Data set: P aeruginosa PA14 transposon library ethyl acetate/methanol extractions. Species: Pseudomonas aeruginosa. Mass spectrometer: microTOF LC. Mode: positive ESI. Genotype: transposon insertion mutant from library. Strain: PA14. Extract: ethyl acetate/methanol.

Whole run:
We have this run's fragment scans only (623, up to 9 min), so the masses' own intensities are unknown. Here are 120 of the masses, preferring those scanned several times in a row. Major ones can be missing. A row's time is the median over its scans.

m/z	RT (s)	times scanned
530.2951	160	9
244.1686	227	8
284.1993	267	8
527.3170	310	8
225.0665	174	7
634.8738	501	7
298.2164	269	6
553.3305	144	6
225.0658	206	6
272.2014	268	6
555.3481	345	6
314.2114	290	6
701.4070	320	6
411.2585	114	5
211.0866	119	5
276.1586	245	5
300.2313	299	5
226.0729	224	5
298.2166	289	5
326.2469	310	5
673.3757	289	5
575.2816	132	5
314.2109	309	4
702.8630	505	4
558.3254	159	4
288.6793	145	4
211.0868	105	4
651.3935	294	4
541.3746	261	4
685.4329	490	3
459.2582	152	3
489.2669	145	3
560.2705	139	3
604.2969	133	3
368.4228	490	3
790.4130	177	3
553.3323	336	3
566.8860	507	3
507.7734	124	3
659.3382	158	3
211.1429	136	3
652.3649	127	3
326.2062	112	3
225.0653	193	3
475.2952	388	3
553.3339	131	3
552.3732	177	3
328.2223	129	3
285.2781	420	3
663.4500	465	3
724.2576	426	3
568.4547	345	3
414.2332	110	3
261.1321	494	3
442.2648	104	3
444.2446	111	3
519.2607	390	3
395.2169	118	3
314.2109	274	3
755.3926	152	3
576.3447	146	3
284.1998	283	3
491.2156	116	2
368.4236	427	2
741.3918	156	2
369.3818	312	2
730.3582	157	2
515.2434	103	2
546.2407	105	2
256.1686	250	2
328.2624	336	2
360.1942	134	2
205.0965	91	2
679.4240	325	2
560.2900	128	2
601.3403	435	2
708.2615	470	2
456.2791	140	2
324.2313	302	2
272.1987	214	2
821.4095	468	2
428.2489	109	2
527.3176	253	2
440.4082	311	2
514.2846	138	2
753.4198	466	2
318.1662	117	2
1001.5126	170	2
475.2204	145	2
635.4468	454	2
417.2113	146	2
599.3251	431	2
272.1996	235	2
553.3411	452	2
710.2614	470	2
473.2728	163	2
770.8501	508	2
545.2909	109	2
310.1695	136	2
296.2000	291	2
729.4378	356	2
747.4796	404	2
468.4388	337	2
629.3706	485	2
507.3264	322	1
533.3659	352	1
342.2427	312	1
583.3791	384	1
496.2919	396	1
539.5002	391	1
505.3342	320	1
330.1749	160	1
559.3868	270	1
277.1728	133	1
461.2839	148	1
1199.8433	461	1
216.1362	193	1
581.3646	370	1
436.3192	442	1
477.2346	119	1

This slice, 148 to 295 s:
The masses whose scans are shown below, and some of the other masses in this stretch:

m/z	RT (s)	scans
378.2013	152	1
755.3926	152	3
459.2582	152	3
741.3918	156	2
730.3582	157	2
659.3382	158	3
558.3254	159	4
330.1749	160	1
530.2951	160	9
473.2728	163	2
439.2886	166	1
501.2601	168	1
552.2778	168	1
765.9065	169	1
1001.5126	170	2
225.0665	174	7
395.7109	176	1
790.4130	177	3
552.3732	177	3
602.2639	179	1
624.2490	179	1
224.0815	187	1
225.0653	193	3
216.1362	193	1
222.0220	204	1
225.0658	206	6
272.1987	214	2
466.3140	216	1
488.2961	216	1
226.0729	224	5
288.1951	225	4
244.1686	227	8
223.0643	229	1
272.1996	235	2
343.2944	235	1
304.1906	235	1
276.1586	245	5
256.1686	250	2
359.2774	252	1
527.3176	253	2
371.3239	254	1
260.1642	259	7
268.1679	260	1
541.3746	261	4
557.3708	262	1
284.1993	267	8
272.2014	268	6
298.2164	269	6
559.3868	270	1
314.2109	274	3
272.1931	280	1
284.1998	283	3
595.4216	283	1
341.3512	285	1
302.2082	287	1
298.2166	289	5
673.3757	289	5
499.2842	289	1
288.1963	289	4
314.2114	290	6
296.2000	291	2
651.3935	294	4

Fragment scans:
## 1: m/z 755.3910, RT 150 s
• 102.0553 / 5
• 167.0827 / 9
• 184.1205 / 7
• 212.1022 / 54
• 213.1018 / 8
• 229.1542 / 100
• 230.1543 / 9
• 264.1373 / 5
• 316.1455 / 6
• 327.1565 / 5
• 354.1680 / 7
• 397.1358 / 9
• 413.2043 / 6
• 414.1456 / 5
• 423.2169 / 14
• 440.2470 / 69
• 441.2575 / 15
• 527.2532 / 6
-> C33H55N8O12+; most likely C33H54N8O12 as [M+H]+. No structure assigned. This scan alone may not settle the call.
Peak assignments: m/z 102.0553 C4H8NO2+; m/z 167.0827 C8H11N2O2+; m/z 212.1022 C9H14N3O3+; m/z 213.1018 C13H13N2O+; m/z 230.1543 C15H20NO+

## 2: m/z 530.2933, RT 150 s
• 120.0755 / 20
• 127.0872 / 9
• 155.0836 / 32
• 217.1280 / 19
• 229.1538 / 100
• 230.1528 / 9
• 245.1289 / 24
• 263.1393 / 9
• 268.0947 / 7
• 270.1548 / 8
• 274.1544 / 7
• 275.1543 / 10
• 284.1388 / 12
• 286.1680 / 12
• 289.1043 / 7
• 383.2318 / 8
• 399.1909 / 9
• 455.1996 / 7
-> [M+H]+ of C27H39N5O6; a weak lead is CCC(C)C(NC(=O)C1CCCN1C(=O)CNC(=O)C1CCCN1C(=O)C(N)Cc1ccccc1)C(=O)O or something close to it. This scan alone may not settle the call.
Candidates for C27H39N5O6 [M+H]+, with the chance of each: 29% CCC(C)C(NC(=O)C1CCCN1C(=O)CNC(=O)C1CCCN1C(=O)C(N)Cc1ccccc1)C(=O)O; 7% CC(C)CC(NC(=O)C1CCCN1C(=O)CNC(=O)C1CCCN1C(=O)C(N)Cc1ccccc1)C(=O)O (in silico); 3% CCC(C)C(NC(=O)C1CCCN1C(=O)C(Cc1ccccc1)NC(=O)C1CCCN1C(=O)CN)C(=O)O; 61% not listed
Peak assignments: m/z 120.0755 C3H10N3O2+; m/z 127.0872 C6H11N2O+; m/z 155.0836 C12H11+; m/z 217.1280 C8H17N4O3+; m/z 229.1538 C11H21N2O3+; m/z 230.1528 C15H20NO+; m/z 245.1289 C14H17N2O2+; m/z 263.1393 C14H19N2O3+; m/z 270.1548 C11H20N5O3+; m/z 274.1544 C15H20N3O2+; m/z 275.1543 C19H19N2+; m/z 284.1388 C16H18N3O2+; m/z 399.1909 C22H27N2O5+

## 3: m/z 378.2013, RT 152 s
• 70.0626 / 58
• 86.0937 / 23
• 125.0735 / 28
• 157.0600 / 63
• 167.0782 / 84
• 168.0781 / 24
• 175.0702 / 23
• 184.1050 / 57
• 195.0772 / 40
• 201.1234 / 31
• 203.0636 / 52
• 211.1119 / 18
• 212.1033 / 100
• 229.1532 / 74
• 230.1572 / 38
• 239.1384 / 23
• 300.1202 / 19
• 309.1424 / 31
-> Probably not a sample metabolite as such: magnesium adduct ion, MgC18H30N2O5+.

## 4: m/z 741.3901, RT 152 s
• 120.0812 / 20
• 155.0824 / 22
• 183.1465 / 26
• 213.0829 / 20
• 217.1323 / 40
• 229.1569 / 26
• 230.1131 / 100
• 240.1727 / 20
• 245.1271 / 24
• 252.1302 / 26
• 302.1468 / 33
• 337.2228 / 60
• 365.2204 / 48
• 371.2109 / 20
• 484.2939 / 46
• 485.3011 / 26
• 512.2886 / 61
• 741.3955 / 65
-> [M+H]+ of C36H52N8O9; a weak lead is CCC(C)C(NC(=O)C1CCCN1C(=O)CNC(=O)C1CCCN1C(=O)C(N)Cc1ccccc1)C(=O)N1CCCC1C(=O)NC(CC(N)=O)C(=O)O or something close to it.
Peak assignments: m/z 120.0812 C8H10N+; m/z 155.0824 C7H11N2O2+; m/z 217.1323 C13H17N2O+; m/z 252.1302 C7H18N5O5+; m/z 741.3955 C36H53N8O9+ (precursor)

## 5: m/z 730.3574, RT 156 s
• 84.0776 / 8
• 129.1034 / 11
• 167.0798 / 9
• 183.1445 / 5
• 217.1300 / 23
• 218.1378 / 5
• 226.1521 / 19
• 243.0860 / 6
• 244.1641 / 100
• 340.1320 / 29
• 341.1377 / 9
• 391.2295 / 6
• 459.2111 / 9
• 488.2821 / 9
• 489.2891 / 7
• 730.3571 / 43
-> C35H52N7O8S+; most likely C35H51N7O8S as [M+H]+. No structure assigned. Likely class: Carboxylic acids and derivatives.
Peak assignments: m/z 129.1034 C6H13N2O+; m/z 217.1300 C8H17N4O3+; m/z 226.1521 C6H20N5O4+; m/z 244.1641 C11H22N3O3+; m/z 730.3571 C35H52N7O8S+ (precursor)

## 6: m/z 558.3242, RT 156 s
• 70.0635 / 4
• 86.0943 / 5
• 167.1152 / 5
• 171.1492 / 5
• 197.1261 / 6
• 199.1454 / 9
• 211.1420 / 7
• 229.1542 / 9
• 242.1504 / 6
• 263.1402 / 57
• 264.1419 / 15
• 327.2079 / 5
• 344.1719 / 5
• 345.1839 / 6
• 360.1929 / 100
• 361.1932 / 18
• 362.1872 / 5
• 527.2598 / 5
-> Likely CC(C)C(N)C(=O)NC(C(=O)N1CCCC1C(=O)N1CCCC1C(=O)NC(Cc1ccccc1)C(=O)O)C(C)C or a close isomer (C29H43N5O6, [M+H]+). Likely class: Polypeptides.
Peak assignments: m/z 70.0635 C4H8N+; m/z 167.1152 C4H15N4O3+; m/z 171.1492 C9H19N2O+; m/z 199.1454 C10H19N2O2+; m/z 229.1542 C11H21N2O3+; m/z 242.1504 C11H20N3O3+; m/z 327.2079 C20H27N2O2+; m/z 344.1719 C17H22N5O3+; m/z 345.1839 C19H25N2O4+; m/z 360.1929 C19H26N3O4+

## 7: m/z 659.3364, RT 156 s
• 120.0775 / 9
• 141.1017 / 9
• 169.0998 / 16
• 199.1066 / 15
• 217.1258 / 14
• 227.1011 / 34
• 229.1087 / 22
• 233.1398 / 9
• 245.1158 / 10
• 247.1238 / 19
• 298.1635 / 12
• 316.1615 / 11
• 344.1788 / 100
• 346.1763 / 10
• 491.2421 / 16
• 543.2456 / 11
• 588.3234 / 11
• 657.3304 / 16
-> C32H47N6O9+; most likely C32H46N6O9 as [M+H]+. No structure assigned. This scan alone may not settle the call.
Candidates for C32H46N6O9 [M+H]+, with the chance of each: 20% CC(N)C(=O)N1CCCC1C(=O)NC(Cc1ccccc1)C(=O)N1CCCC1C(=O)NC(CCC(=O)O)C(=O)NC(C(=O)O)C(C)C (in silico); 80% not listed
Peak assignments: m/z 120.0775 C3H10N3O2+; m/z 141.1017 C7H13N2O+; m/z 169.0998 C13H13+; m/z 199.1066 C9H15N2O3+; m/z 247.1238 C17H15N2+; m/z 543.2456 C27H35N4O8+

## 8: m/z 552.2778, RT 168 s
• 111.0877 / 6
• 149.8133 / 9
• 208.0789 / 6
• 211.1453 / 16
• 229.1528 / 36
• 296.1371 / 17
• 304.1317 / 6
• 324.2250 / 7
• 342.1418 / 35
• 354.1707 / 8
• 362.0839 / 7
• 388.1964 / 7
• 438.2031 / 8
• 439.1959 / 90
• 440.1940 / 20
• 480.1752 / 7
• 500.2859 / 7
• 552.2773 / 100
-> C27H39N5NaO6+; most likely C27H39N5O6 as [M+Na]+. No structure assigned. This scan alone may not settle the call.
Candidates for C27H39N5O6 [M+Na]+, with the chance of each: 4% CC(C)CC(NC(=O)C1CCCN1C(=O)C(Cc1ccccc1)NC(=O)C1CCCN1C(=O)CN)C(=O)O; 4% CCC(C)C(NC(=O)C1CCCN1C(=O)C(Cc1ccccc1)NC(=O)C1CCCN1C(=O)CN)C(=O)O; 4% CCC(C)C(NC(=O)C1CCCN1C(=O)C(Cc1ccccc1)NC(=O)CNC(=O)C1CCCN1)C(=O)O (in silico); 88% not listed
Peak assignments: m/z 111.0877 C4H12N2Na+; m/z 208.0789 C6H11N5NaO2+; m/z 552.2773 C27H39N5NaO6+ (precursor)

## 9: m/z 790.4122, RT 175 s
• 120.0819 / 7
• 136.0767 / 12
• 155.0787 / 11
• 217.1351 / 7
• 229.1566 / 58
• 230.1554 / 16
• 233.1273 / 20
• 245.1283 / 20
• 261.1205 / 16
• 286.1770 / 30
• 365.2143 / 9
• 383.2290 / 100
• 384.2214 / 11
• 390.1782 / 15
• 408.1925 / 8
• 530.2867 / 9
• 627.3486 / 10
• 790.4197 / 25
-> [M+H]+ of C41H55N7O9; a weak lead is CCC(C)C(NC(=O)C1CCCN1C(=O)CNC(=O)C1CCCN1C(=O)C(Cc1ccccc1)NC(=O)C1CCCN1C(=O)C(N)Cc1ccc(O)cc1)C(=O)O or something close to it.
Peak assignments: m/z 120.0819 C8H10N+; m/z 136.0767 C8H10NO+; m/z 217.1351 C13H17N2O+; m/z 230.1554 C15H20NO+; m/z 233.1273 C13H17N2O2+; m/z 245.1283 C14H17N2O2+; m/z 790.4197 C41H56N7O9+ (precursor)

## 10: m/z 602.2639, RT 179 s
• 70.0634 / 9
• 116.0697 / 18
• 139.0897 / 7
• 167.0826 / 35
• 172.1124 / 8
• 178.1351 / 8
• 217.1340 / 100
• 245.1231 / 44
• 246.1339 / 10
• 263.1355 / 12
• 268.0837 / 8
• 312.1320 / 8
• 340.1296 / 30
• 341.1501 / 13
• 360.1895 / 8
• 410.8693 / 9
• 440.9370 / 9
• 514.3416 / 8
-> C29H40N5O7S+; most likely C29H39N5O7S as [M+H]+. No structure assigned. This scan alone may not settle the call.
Candidates for C29H39N5O7S [M+H]+, with the chance of each: 18% CSCCC(NC(=O)C1CCC(=O)N1)C(=O)N1CCCC1C(=O)NC(Cc1ccccc1)C(=O)N1CCCC1C(=O)O (in silico); 82% not listed
Peak assignments: m/z 70.0634 C4H8N+; m/z 116.0697 C5H10NO2+; m/z 167.0826 C8H11N2O2+; m/z 172.1124 C12H14N+; m/z 217.1340 C13H17N2O+

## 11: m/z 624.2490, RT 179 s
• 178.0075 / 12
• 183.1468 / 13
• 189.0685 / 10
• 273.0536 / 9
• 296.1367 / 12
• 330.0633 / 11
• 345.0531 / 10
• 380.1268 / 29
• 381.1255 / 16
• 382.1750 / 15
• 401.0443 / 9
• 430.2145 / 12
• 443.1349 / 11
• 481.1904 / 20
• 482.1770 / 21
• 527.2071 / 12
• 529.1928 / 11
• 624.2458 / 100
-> Elutes with scan 10, and the two masses fit one molecule, C29H39N5O7S, as [M+H]+ there and [M+Na]+ here. That would make the ion C29H39N5NaO7S+.
Peak assignments: m/z 183.1468 C8H20N2NaO+; m/z 624.2458 C29H39N5NaO7S+ (precursor)

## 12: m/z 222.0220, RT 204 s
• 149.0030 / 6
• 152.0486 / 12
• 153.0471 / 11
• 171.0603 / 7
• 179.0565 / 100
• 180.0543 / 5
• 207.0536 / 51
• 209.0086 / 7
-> Likely metal adduct ion. This scan alone may not settle the call.

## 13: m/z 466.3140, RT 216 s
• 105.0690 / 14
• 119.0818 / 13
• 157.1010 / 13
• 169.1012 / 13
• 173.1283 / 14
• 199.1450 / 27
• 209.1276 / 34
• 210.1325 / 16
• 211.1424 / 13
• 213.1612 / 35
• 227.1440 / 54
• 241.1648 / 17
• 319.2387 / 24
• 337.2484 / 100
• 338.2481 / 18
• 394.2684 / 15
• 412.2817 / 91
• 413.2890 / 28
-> [M+H]+ of C26H43NO6, probably glycocholic acid, CC(CCC(=O)NCC(=O)O)C1CCC2C3C(O)CC4CC(O)CCC4(C)C3CC(O)C12C.
Candidates for C26H43NO6 [M+H]+, with the chance of each: 83% glycocholic acid, CC(CCC(=O)NCC(=O)O)C1CCC2C3C(O)CC4CC(O)CCC4(C)C3CC(O)C12C; 17% not listed
Peak assignments: m/z 105.0690 C8H9+; m/z 157.1010 C12H13+; m/z 169.1012 C13H13+; m/z 213.1612 C16H21+; m/z 227.1440 C16H19O+; m/z 319.2387 C24H31+; m/z 338.2481 C23H32NO+; m/z 413.2890 C23H41O6+ loss of C3H3N

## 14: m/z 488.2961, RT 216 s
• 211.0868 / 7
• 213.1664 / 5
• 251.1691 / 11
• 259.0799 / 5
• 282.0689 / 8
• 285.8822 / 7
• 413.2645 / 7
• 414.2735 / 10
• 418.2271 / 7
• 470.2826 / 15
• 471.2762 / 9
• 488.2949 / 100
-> Appears at about the same time as scan 13, and the two masses fit one molecule, C26H43NO6, as [M+H]+ there and [M+Na]+ here. Likely glycocholic acid, CC(CCC(=O)NCC(=O)O)C1CCC2C3C(O)CC4CC(O)CCC4(C)C3CC(O)C12C or a close isomer (C26H43NO6, [M+Na]+). This scan alone may not settle the call.
Candidates for C26H43NO6 [M+Na]+, with the chance of each: 29% glycocholic acid, CC(CCC(=O)NCC(=O)O)C1CCC2C3C(O)CC4CC(O)CCC4(C)C3CC(O)C12C; 9% glycohyocholic acid, CC(CCC(=O)NCC(=O)O)C1CCC2C3C(O)C(O)C4CC(O)CCC4(C)C3CCC12C; 4% CC(CCC(=O)NCC(=O)O)C1CCC2C3(O)CCC4CC(O)CCC4(C)C3CC(O)C12C; 3% CC(CCC(=O)O)C1CCC2C3C(O)CC4CC(OC(=O)CN)CCC4(C)C3CC(O)C12C; 55% not listed
Peak assignments: m/z 413.2645 C24H38NaO4+ loss of C2H5NO2; m/z 470.2826 C26H41NNaO5+ loss of H2O; m/z 471.2762 C26H40NaO6+ loss of NH3; m/z 488.2949 C26H43NNaO6+ (precursor)

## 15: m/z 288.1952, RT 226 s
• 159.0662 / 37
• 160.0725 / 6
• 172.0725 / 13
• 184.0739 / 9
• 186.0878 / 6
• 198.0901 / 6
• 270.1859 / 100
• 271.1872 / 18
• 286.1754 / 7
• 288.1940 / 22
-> Ion formula probably C18H26NO2+. This scan alone may not settle the call.
Peak assignments: m/z 270.1859 C18H24NO+ loss of H2O; m/z 288.1940 C18H26NO2+ (precursor)

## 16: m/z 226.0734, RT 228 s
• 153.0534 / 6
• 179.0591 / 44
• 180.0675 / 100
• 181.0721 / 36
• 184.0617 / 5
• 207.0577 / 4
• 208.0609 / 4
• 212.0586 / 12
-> Probably not a sample metabolite as such: calcium adduct ion, CaC6H18O6+. This scan alone may not settle the call.

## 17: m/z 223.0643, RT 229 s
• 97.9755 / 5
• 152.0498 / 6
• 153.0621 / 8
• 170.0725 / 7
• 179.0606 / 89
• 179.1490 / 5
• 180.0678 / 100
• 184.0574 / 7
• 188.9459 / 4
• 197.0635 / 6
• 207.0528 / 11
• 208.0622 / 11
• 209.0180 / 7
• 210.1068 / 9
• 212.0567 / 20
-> Probably not a sample metabolite as such: calcium adduct ion, CaC10H15O3+.

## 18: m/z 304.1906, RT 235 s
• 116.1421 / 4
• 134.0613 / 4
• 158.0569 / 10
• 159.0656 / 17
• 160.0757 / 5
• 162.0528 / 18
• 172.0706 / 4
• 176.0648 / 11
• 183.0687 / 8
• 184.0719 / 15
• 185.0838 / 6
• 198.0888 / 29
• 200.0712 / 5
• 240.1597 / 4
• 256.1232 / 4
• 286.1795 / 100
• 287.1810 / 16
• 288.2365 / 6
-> The ion is C18H26NO3+.

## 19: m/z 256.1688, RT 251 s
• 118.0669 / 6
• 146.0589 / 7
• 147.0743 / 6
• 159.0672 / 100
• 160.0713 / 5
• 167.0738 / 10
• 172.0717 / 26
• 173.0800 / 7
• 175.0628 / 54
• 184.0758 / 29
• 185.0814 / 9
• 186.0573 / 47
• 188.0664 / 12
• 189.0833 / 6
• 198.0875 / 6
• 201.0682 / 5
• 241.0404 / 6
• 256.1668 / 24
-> Ion formula probably C17H22NO+. This scan alone may not settle the call.

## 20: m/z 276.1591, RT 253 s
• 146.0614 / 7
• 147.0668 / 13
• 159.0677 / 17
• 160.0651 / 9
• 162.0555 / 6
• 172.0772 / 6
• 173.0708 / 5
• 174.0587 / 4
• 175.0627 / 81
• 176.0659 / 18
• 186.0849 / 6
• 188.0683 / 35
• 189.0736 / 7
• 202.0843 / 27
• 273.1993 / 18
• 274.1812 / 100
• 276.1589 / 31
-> Ion formula probably C16H22NO3+. This scan alone may not settle the call.
Candidates, with the chance of each: 10% 2-heptyl-1,3-dihydroxyquinolin-4-one, CCCCCCCc1c(O)c(=O)c2ccccc2n1O as [M+H]+; 8% 1-hydroxy-2-(7-hydroxyheptyl)quinolin-1-ium-4-ol, OCCCCCCCc1cc(O)c2ccccc2[n+]1O as [M+H]+; 8% 3-hydroxy-2-(7-hydroxyheptyl)-1H-quinolin-4-one, OCCCCCCCc1nc2ccccc2c(O)c1O as [M+H]+ (in silico); 74% not listed
Peak assignments: m/z 146.0614 C9H8NO+; m/z 162.0555 C9H8NO2+; m/z 172.0772 C11H10NO+; m/z 188.0683 C11H10NO2+ loss of C5H12O; m/z 202.0843 C12H12NO2+ loss of C4H10O; m/z 276.1589 C16H22NO3+ (precursor)

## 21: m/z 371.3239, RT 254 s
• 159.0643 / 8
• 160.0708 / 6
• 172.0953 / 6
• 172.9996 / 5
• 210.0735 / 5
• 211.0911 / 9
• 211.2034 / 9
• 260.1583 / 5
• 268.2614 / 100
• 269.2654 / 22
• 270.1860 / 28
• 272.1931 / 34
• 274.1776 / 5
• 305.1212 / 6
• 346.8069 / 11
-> Ion formula probably C21H43N2O3+.
Peak assignments: m/z 172.0953 C8H14NO3+; m/z 211.2034 C14H27O+; m/z 268.2614 C17H34NO+

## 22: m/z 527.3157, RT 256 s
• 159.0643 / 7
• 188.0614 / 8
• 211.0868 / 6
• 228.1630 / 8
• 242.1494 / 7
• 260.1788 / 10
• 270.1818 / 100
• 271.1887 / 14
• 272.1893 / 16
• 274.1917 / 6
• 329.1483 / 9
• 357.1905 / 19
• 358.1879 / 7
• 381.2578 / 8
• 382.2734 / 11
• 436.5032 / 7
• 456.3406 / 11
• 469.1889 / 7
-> [M+Na]+ of C26H48O9; a weak lead is Rha-C10-C10, CCCCCCCC(CC(=O)O)OC(=O)CC(CCCCCCC)OC1OC(C)C(O)C(O)C1O or something close to it. This scan alone may not settle the call.
Candidates for C26H48O9 [M+Na]+, with the chance of each: 33% Rha-C10-C10, CCCCCCCC(CC(=O)O)OC(=O)CC(CCCCCCC)OC1OC(C)C(O)C(O)C1O; 3% CC1OC(OCCCCCCCCCC(=O)OCCCCCCCCCC(=O)O)C(O)C(O)C1O; 64% not listed
Peak assignments: m/z 381.2578 C20H38NaO5+

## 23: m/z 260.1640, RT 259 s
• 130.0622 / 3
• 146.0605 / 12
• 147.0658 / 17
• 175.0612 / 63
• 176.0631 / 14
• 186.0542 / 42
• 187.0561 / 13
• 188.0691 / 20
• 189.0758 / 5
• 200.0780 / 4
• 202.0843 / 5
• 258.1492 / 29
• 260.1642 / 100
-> C16H22NO2+; most likely C16H21NO2 as [M+H]+. No structure assigned.

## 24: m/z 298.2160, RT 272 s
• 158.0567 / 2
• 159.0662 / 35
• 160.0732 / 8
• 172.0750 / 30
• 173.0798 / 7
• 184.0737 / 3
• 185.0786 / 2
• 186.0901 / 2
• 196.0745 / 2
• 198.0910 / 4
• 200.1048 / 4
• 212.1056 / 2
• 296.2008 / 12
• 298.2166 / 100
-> [M+H]+ of C20H27NO; a weak lead is CCCCCCCCC=CCc1cc(=O)c2ccccc2[nH]1 or something close to it.
Peak assignments: m/z 172.0750 C11H10NO+; m/z 186.0901 C12H12NO+; m/z 198.0910 C13H12NO+; m/z 200.1048 C13H14NO+ loss of C7H14; m/z 212.1056 C14H14NO+ loss of C6H14; m/z 298.2166 C20H28NO+ (precursor)

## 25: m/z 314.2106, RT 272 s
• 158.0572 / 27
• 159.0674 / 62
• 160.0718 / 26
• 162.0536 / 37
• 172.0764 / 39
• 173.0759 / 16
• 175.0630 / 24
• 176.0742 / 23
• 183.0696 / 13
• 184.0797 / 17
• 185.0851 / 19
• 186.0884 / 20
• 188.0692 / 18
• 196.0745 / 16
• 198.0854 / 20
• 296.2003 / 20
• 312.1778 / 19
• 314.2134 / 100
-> Ion formula probably C20H28NO2+. This scan alone may not settle the call.

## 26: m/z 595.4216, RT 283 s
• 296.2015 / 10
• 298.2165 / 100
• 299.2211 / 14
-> Ion formula probably C40H55N2O2+. Another ion of the same compound would help confirm this.
Peak assignments: m/z 296.2015 C20H26NO+; m/z 298.2165 C20H28NO+

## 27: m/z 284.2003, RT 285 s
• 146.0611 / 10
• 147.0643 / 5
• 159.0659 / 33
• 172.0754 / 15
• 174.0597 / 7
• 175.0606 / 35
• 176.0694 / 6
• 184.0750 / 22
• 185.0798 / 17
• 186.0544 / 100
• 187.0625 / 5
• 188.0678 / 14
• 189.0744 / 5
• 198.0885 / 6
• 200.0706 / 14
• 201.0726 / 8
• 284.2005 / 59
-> Probably not a sample metabolite as such: calcium adduct ion, CaC13H30N3O+.

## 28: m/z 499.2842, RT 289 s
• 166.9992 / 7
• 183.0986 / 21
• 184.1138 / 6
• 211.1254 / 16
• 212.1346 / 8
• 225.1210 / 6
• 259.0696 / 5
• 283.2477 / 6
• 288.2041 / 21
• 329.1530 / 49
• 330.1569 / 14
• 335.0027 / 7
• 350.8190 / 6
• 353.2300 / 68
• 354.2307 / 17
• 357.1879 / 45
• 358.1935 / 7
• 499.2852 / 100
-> [M+Na]+ of C24H44O9; a weak lead is CCCCCCCC(CC(=O)O)OC(=O)CC(CCCCC)OC1OC(C)C(O)C(O)C1O or something close to it.
Candidates for C24H44O9 [M+Na]+, with the chance of each: 23% CCCCCCCC(CC(=O)O)OC(=O)CC(CCCCC)OC1OC(C)C(O)C(O)C1O; 4% CCCCCCCC(CC(=O)OC(CCCCC)CC(=O)O)OC1OC(C)C(O)C(O)C1O (in silico); 73% not listed
Peak assignments: m/z 183.0986 C8H16NaO3+; m/z 353.2300 C18H34NaO5+; m/z 499.2852 C24H44NaO9+ (precursor)

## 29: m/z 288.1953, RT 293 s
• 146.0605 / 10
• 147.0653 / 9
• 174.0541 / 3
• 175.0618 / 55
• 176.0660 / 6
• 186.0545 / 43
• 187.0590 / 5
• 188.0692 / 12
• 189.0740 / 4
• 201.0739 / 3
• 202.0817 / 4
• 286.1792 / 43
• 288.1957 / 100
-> The ion is C18H26NO2+.

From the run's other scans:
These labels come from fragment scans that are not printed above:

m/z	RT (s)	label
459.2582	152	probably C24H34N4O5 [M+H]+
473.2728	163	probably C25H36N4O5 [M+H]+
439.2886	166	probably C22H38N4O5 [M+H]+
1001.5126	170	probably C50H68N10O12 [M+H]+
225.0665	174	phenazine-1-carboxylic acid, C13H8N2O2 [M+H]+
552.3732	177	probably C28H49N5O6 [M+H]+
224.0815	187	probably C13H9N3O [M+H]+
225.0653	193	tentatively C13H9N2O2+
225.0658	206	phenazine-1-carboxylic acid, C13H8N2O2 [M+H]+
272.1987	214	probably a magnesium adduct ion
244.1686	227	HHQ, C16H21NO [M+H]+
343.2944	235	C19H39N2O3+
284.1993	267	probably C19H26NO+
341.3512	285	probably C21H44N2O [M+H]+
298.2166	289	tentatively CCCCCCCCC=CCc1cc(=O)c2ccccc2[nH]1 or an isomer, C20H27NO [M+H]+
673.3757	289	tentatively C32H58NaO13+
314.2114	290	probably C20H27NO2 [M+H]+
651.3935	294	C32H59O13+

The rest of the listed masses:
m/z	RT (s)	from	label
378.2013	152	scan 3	probably a magnesium adduct ion
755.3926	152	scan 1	probably C33H54N8O12 [M+H]+
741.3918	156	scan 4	tentatively CCC(C)C(NC(=O)C1CCCN1C(=O)CNC(=O)C1CCCN1C(=O)C(N)Cc1ccccc1)C(=O)N1CCCC1C(=O)NC(CC(N)=O)C(=O)O or an isomer, C36H52N8O9 [M+H]+
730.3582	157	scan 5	probably C35H51N7O8S [M+H]+
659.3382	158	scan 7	probably C32H46N6O9 [M+H]+
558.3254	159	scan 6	likely CC(C)C(N)C(=O)NC(C(=O)N1CCCC1C(=O)N1CCCC1C(=O)NC(Cc1ccccc1)C(=O)O)C(C)C or an isomer, C29H43N5O6 [M+H]+
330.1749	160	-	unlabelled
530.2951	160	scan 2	tentatively CCC(C)C(NC(=O)C1CCCN1C(=O)CNC(=O)C1CCCN1C(=O)C(N)Cc1ccccc1)C(=O)O or an isomer, C27H39N5O6 [M+H]+
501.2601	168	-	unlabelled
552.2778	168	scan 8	probably C27H39N5O6 [M+Na]+
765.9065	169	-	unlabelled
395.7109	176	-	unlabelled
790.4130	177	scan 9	tentatively CCC(C)C(NC(=O)C1CCCN1C(=O)CNC(=O)C1CCCN1C(=O)C(Cc1ccccc1)NC(=O)C1CCCN1C(=O)C(N)Cc1ccc(O)cc1)C(=O)O or an isomer, C41H55N7O9 [M+H]+
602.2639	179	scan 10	probably C29H39N5O7S [M+H]+
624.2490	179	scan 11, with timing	probably [M+Na]+ of the molecule that gives 602.2639 (C29H39N5O7S)
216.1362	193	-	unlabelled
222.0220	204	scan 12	probably a metal adduct ion
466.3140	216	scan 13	likely glycocholic acid, C26H43NO6 [M+H]+
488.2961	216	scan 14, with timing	probably [M+Na]+ of the molecule that gives 466.3140 (likely glycocholic acid)
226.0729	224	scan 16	probably a calcium adduct ion
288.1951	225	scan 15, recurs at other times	tentatively C18H26NO2+ (perhaps background, or a peak's tail)
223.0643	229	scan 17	probably a calcium adduct ion
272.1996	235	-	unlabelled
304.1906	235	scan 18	probably C18H26NO3+
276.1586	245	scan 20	tentatively C16H22NO3+
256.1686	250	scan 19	tentatively C17H22NO+
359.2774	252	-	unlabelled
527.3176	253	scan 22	tentatively Rha-C10-C10 or an isomer, C26H48O9 [M+Na]+
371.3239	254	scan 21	tentatively C21H43N2O3+
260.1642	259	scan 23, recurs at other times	probably C16H21NO2 [M+H]+ (perhaps background, or a peak's tail)
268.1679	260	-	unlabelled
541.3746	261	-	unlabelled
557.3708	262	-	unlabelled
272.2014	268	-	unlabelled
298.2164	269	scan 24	tentatively CCCCCCCCC=CCc1cc(=O)c2ccccc2[nH]1 or an isomer, C20H27NO [M+H]+
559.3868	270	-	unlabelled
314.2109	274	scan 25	tentatively C20H28NO2+
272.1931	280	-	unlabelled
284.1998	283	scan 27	probably a calcium adduct ion
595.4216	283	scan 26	tentatively C40H55N2O2+
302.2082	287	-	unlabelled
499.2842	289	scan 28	tentatively CCCCCCCC(CC(=O)O)OC(=O)CC(CCCCC)OC1OC(C)C(O)C(O)C1O or an isomer, C24H44O9 [M+Na]+
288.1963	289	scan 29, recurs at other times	probably C18H26NO2+ (perhaps background, or a peak's tail)
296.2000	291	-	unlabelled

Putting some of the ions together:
- At 179 s, 2 masses probably come from one molecule, C29H39N5O7S: 602.2639 [M+H]+ and 624.2490 [M+Na]+.
- At 216 s, 2 masses probably come from one molecule, likely glycocholic acid (C26H43NO6): 466.3140 [M+H]+ and 488.2961 [M+Na]+.